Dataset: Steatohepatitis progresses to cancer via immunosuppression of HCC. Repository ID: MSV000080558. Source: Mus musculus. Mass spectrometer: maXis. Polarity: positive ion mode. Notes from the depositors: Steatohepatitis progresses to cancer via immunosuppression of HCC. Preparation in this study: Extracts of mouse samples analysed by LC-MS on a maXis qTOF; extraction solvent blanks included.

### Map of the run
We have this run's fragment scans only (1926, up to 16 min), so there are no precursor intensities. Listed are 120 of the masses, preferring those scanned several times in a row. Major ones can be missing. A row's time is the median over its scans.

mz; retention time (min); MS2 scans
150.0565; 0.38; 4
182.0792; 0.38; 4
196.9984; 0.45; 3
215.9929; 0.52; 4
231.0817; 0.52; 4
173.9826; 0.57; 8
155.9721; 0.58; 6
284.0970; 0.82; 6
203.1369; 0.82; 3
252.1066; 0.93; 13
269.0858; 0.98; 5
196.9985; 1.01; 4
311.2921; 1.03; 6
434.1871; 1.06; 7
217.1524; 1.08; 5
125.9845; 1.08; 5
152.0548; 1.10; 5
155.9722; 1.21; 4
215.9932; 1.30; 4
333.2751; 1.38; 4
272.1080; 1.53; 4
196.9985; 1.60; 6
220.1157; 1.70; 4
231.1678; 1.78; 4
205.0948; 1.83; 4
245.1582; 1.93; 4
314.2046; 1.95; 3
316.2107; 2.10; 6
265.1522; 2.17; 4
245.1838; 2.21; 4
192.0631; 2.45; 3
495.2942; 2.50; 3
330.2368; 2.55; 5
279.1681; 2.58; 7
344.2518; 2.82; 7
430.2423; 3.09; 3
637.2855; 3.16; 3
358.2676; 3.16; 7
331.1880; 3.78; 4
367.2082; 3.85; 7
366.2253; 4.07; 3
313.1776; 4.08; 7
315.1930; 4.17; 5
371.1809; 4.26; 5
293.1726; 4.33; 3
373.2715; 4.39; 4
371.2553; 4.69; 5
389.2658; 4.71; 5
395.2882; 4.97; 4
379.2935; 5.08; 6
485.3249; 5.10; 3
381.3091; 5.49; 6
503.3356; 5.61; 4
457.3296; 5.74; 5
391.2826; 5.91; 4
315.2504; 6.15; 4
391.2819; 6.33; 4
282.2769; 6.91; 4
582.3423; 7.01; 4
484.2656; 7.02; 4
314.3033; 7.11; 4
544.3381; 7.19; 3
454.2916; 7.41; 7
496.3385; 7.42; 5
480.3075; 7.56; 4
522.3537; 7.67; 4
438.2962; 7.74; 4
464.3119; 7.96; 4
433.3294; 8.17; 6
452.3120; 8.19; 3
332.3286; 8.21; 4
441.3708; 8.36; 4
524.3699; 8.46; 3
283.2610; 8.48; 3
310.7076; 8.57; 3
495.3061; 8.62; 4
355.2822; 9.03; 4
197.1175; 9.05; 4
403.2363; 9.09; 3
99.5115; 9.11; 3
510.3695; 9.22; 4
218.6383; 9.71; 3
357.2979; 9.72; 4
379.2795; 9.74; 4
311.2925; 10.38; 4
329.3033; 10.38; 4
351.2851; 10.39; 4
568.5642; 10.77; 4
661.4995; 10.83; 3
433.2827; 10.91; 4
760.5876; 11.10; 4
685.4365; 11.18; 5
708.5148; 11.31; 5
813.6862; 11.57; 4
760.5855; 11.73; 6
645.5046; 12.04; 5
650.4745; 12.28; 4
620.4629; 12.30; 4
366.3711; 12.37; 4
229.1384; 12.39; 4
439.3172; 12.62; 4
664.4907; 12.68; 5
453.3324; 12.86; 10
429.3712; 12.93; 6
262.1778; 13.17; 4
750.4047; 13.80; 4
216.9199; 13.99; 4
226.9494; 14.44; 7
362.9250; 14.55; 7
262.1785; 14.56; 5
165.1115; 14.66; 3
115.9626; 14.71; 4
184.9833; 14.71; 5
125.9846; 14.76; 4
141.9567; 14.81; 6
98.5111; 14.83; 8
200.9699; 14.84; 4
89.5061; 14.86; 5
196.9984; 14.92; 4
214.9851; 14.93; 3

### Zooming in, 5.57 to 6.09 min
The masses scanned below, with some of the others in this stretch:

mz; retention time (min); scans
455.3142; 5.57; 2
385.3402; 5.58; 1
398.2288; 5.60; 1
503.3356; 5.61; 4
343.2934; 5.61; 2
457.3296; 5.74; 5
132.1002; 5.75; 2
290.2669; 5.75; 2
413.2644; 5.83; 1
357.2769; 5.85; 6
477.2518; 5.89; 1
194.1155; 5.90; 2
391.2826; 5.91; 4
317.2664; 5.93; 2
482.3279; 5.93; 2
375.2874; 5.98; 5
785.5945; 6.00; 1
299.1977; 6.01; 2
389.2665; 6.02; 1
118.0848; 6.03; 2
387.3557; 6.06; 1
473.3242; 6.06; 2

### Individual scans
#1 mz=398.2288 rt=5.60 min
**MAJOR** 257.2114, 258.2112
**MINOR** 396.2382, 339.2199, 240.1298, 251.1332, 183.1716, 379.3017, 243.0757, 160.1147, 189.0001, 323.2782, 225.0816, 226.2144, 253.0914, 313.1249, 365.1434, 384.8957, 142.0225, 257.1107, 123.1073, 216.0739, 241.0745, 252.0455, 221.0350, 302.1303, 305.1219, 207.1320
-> lysophosphatidylethanolamine; LPE 12:0; C17H36NO7P; [M+H]+. The spectrum gives chain length, not branching or attachment site.
Peaks: 226.2144: C14H28NO+; 257.2114: C15H29O3+

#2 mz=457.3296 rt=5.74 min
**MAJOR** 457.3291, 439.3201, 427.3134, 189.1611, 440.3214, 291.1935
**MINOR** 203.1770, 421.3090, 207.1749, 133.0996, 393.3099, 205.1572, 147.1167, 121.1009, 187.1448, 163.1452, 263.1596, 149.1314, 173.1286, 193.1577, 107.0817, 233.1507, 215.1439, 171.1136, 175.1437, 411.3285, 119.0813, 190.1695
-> Ion C29H45O4+, likely [M+H]+ of C29H44O4; structure open.

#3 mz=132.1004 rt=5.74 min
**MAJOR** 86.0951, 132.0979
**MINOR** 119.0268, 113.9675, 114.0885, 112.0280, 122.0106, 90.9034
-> Neutral losses: CH2O2 to 86.0951. By mass alone: 86.0951 C5H12N+.

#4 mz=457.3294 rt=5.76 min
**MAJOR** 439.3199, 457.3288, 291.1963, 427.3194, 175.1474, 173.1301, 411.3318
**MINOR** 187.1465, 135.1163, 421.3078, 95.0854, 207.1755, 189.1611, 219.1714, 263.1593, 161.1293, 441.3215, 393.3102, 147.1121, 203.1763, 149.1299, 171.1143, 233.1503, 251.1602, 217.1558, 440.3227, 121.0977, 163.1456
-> Ion C29H45O4+, likely [M+H]+ of C29H44O4; structure open. Confidence 0.78.
Peaks: 95.0854: C7H11+; 135.1163: C10H15+; 175.1474: C13H19+; 187.1465: C14H19+; 207.1755: C14H23O+; 291.1963: C18H27O3+; 421.3078: C29H41O2+ (2 H2O lost); 427.3194: C28H43O3+ (CH2O lost); 439.3199: C29H43O3+ (H2O lost); 457.3288: C29H45O4+ (precursor)
Ranked candidates for C29H44O4 [M+H]+: 30-Norhederagenin, C=C1CCC2(C(=O)O)CCC3(C)C(=CCC4C5(C)CCC(O)C(C)(CO)C5CCC43C)C2C1, p=21%; not listed, p=79%

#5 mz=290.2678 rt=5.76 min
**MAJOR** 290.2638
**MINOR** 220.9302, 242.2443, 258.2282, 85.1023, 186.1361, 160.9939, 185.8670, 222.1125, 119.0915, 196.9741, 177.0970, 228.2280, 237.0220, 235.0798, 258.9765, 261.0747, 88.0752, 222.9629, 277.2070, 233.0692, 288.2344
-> By mass alone: 88.0752 C4H10NO+, 85.1023 C6H13+.

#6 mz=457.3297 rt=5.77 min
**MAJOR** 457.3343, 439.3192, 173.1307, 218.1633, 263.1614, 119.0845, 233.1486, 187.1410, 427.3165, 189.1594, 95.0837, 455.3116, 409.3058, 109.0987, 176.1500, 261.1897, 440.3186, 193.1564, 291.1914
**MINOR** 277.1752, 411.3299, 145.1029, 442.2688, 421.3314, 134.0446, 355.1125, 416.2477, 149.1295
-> Composition C29H45O4+; not identified further. A better scan would help confirm this. Much of the strong signal is not assigned to this ion.

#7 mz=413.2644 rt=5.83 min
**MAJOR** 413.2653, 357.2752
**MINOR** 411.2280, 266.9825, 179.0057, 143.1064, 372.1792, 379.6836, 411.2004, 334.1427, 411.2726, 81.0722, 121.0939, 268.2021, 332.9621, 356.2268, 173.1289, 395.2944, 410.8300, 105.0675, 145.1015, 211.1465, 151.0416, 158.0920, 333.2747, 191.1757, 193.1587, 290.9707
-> Tentative composition C24H38NaO4+. A better scan would help confirm this.

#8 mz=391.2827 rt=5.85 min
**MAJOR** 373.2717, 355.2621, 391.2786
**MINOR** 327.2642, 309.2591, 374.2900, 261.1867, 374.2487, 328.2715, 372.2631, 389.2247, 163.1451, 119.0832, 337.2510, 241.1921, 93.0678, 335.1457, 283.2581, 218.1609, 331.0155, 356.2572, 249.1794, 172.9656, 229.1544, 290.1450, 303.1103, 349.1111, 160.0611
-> Tentative composition C24H39O4+. Confidence 0.86.
Peaks: 261.1867: C17H25O2+; 309.2591: C23H33+; 337.2510: C24H33O+ (3 H2O lost); 355.2621: C24H35O2+ (2 H2O lost); 373.2717: C24H37O3+ (H2O lost)

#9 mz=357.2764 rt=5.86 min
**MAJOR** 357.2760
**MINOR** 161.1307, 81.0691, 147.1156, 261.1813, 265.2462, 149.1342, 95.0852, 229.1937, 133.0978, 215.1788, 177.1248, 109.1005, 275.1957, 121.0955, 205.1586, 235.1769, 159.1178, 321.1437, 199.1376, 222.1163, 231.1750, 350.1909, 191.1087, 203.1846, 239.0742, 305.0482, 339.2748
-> Tentative composition C24H37O2+.

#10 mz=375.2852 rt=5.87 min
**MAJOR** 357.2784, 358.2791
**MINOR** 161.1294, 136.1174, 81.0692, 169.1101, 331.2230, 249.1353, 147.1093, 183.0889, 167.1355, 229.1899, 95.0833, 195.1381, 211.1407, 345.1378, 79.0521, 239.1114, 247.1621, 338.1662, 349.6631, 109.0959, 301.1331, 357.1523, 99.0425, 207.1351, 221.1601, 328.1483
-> Composition C24H39O3+; not identified further. A better scan would help confirm this. Confidence 0.93.
Peaks: 81.0692: C6H9+; 99.0425: C5H7O2+; 195.1381: C12H19O2+; 331.2230: C21H31O3+ (C3H8 lost); 357.2784: C24H37O2+ (H2O lost)

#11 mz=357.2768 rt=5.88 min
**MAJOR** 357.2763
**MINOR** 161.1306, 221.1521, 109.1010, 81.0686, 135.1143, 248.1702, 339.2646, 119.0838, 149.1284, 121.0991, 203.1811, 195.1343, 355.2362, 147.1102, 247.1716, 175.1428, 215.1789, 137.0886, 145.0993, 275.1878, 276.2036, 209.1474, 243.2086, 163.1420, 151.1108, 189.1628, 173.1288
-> Tentative composition C24H37O2+. Confidence 0.84.
Peaks: 81.0686: C6H9+; 109.1010: C8H13+; 119.0838: C9H11+; 145.0993: C11H13+; 151.1108: C10H15O+; 161.1306: C12H17+; 189.1628: C14H21+; 203.1811: C15H23+; 215.1789: C16H23+; 221.1521: C14H21O2+; 243.2086: C18H27+; 247.1716: C16H23O2+; 339.2646: C24H35O+ (H2O lost); 357.2763: C24H37O2+ (precursor)

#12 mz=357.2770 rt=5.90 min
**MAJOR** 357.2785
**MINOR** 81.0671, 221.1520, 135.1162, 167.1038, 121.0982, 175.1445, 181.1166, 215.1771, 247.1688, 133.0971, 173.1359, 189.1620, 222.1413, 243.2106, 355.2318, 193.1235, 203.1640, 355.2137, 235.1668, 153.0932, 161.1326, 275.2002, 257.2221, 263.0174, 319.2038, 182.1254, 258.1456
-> Tentative composition C24H37O2+.

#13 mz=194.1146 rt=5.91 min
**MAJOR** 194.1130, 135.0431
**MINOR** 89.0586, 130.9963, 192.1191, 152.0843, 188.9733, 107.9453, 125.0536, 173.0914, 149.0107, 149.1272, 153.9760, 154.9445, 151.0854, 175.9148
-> By mass alone: 89.0586 C4H9O2+.

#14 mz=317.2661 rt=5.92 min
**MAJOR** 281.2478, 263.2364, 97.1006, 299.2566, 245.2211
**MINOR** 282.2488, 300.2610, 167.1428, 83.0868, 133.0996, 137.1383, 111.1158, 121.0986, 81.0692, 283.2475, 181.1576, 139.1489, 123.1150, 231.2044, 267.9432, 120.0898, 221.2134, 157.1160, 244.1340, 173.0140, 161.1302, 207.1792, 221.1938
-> Ion C18H37O4+, likely [M+H]+ of C18H36O4; structure open. Confidence 0.91.
Peaks: 81.0692: C6H9+; 83.0868: C6H11+; 97.1006: C7H13+; 111.1158: C8H15+; 123.1150: C9H15+; 133.0996: C10H13+; 139.1489: C10H19+; 167.1428: C11H19O+; 263.2364: C18H31O+ (3 H2O lost); 281.2478: C18H33O2+ (2 H2O lost); 299.2566: C18H35O3+ (H2O lost)
Ranked candidates for C18H36O4 [M+H]+: 9,10-Dihydroxystearic acid, CCCCCCCCC(O)C(O)CCCCCCCC(=O)O, p=11%; 10,13-dihydroxyoctadecanoic acid, CCCCCC(O)CCC(O)CCCCCCCCC(=O)O, p=8%; 8,11-dihydroxyoctadecanoic acid, CCCCCCCC(O)CCC(O)CCCCCCC(=O)O, p=6%; 10,12-dihydroxyoctadecanoic acid, CCCCCCC(O)CC(O)CCCCCCCCC(=O)O, p=6%; 9,12-dihydroxy stearic acid, CCCCCCC(O)CCC(O)CCCCCCCC(=O)O, p=5%; not listed, p=64%

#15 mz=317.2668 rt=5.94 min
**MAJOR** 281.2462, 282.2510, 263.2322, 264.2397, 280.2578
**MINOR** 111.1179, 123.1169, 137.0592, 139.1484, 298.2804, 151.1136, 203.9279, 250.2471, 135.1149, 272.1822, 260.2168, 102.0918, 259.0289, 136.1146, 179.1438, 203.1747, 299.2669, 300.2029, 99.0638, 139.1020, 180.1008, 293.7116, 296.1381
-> Tentative composition C18H37O4+. Much of the strong signal is not assigned to this ion.

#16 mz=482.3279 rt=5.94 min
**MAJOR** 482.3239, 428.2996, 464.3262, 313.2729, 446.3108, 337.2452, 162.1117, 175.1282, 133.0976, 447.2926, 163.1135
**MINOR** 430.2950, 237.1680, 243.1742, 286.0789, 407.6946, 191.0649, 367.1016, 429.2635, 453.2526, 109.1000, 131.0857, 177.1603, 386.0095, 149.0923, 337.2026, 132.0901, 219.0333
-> Tentatively CSCCNC(=O)CCC(C)C1CCC2C3C(O)CC4CC(O)CCC4(C)C3CC(O)C12C or a related isomer (C27H47NO4S, [M+H]+). A better scan would help confirm this. Confidence 0.51.
Peaks: 109.1000: C8H13+; 131.0857: C10H11+; 162.1117: C7H16NO3+; 163.1135: C8H19OS+; 237.1680: C15H25S+; 243.1742: C17H23O+; 313.2729: C19H37O3+; 428.2996: C27H42NOS+ (3 H2O lost); 430.2950: C23H44NO4S+ (C4H4 lost); 446.3108: C27H44NO2S+ (2 H2O lost); 447.2926: C27H43O3S+ (H2O + NH3 lost); 482.3239: C27H48NO4S+ (precursor)
Ranked candidates for C27H47NO4S [M+H]+: CSCCNC(=O)CCC(C)C1CCC2C3C(O)CC4CC(O)CCC4(C)C3CC(O)C12C, p=33%; CSCCNC(=O)CCC(C)C1CCC2C3C(O)C(O)C4CC(O)CCC4(C)C3CCC12C, p=10%; not listed, p=57%

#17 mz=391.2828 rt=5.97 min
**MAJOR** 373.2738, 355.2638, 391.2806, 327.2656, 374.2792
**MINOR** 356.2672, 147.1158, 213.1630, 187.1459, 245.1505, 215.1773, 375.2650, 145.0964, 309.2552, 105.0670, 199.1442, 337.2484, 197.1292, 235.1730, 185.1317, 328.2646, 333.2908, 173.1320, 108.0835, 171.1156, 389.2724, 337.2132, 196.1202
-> Ion C24H39O4+, likely [M+H]+ of C24H38O4; structure open. Confidence 0.90.
Peaks: 147.1158: C11H15+; 171.1156: C13H15+; 173.1320: C13H17+; 185.1317: C14H17+; 187.1459: C14H19+; 213.1630: C16H21+; 215.1773: C16H23+; 309.2552: C23H33+; 327.2656: C23H35O+ (CH2O2 + H2O lost); 355.2638: C24H35O2+ (2 H2O lost); 373.2738: C24H37O3+ (H2O lost); 391.2806: C24H39O4+ (precursor)
Ranked candidates for C24H38O4 [M+H]+: 3a,7k-chenodeoxy-cholic-acid, CC(CCC(=O)O)C1CCC2C3C(=O)CC4CC(O)CCC4(C)C3CCC12C, p=14%; 3beta-Hydroxy-11-oxo-5beta-cholan-24-oic Acid, CC(CCC(=O)O)C1CCC2C3CCC4CC(O)CCC4(C)C3C(=O)CC12C, p=9%; not listed, p=77%

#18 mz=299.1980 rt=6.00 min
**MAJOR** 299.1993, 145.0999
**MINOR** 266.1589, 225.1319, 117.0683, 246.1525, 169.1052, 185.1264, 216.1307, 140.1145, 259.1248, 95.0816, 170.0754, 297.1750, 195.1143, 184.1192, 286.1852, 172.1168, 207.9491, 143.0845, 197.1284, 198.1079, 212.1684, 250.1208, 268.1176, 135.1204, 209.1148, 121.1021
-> Composition C20H27O2+; not identified further. A better scan would help confirm this. Confidence 0.93.
Peaks: 117.0683: C9H9+; 121.1021: C9H13+; 143.0845: C11H11+; 145.0999: C11H13+; 299.1993: C20H27O2+ (precursor)
Ranked candidates: CC(C)(O)c1ccc2c(c1)CCC1C(C)(C(=O)O)CCCC21C as [M+H-H2O]+, p=17%; C=C(C)c1ccc2c(c1)CCC1C(C)(C(=O)O)CCCC21C as [M+H]+, p=5%; CC(C)c1ccc2c(c1)C(O)CC1C(C)(C(=O)O)CCCC21C as [M+H-H2O]+, p=3%; not listed, p=75%

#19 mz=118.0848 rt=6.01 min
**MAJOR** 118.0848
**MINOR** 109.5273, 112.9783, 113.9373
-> Tentative composition C5H12NO2+. A better scan would help confirm this.

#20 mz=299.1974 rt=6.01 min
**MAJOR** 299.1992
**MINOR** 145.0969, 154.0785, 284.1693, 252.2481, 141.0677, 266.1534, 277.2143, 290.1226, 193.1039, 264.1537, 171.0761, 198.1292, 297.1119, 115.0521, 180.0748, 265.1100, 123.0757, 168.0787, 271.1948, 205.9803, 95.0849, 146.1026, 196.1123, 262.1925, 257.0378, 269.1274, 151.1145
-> Tentative composition C20H27O2+. A better scan would help confirm this.

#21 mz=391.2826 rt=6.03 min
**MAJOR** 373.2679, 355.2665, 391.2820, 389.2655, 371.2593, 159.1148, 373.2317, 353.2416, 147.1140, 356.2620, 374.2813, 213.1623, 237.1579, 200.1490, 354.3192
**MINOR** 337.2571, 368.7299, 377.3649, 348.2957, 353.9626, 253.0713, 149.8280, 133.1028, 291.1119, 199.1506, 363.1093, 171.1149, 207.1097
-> Tentative composition C24H39O4+. Much of the strong signal is not assigned to this ion.

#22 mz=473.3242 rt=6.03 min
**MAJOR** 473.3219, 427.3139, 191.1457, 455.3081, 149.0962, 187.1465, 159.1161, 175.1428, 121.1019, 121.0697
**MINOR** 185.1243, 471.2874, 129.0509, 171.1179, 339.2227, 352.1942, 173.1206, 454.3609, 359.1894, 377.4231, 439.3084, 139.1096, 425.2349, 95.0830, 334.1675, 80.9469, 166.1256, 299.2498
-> Composition C29H45O5+; not identified further. A better scan would help confirm this. Much of the strong signal is not assigned to this ion.

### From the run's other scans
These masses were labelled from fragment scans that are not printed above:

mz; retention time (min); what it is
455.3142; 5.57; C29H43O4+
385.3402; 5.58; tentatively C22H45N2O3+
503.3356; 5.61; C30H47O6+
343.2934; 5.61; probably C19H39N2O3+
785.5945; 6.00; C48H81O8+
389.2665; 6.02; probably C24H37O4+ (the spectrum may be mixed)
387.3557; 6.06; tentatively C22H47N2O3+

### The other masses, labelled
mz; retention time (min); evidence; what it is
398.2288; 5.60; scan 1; LPE 12:0, C17H36NO7P [M+H]+
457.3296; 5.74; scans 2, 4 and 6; probably C29H44O4 [M+H]+
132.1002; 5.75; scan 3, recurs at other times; unassigned (perhaps background, or a peak's tail)
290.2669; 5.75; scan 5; unassigned
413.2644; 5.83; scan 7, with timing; probably [M+Na]+ of the molecule that gives 391.2826 (C24H38O4)
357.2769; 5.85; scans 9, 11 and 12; tentatively C24H37O2+
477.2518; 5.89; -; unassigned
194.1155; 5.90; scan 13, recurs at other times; unassigned (perhaps background, or a peak's tail)
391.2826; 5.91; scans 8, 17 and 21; probably C24H38O4 [M+H]+
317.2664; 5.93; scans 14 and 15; probably C18H36O4 [M+H]+
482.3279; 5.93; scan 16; tentatively CSCCNC(=O)CCC(C)C1CCC2C3C(O)CC4CC(O)CCC4(C)C3CC(O)C12C or an isomer, C27H47NO4S [M+H]+
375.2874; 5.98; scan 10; probably C24H39O3+
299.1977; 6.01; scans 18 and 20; probably C20H27O2+
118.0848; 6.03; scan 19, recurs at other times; tentatively C5H12NO2+ (perhaps background, or a peak's tail)
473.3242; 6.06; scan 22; probably C29H45O5+ (the spectrum may be mixed)

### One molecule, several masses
- At 5.91 min, 2 masses probably come from one molecule, C24H38O4: 391.2826 [M+H]+ and 413.2644 [M+Na]+.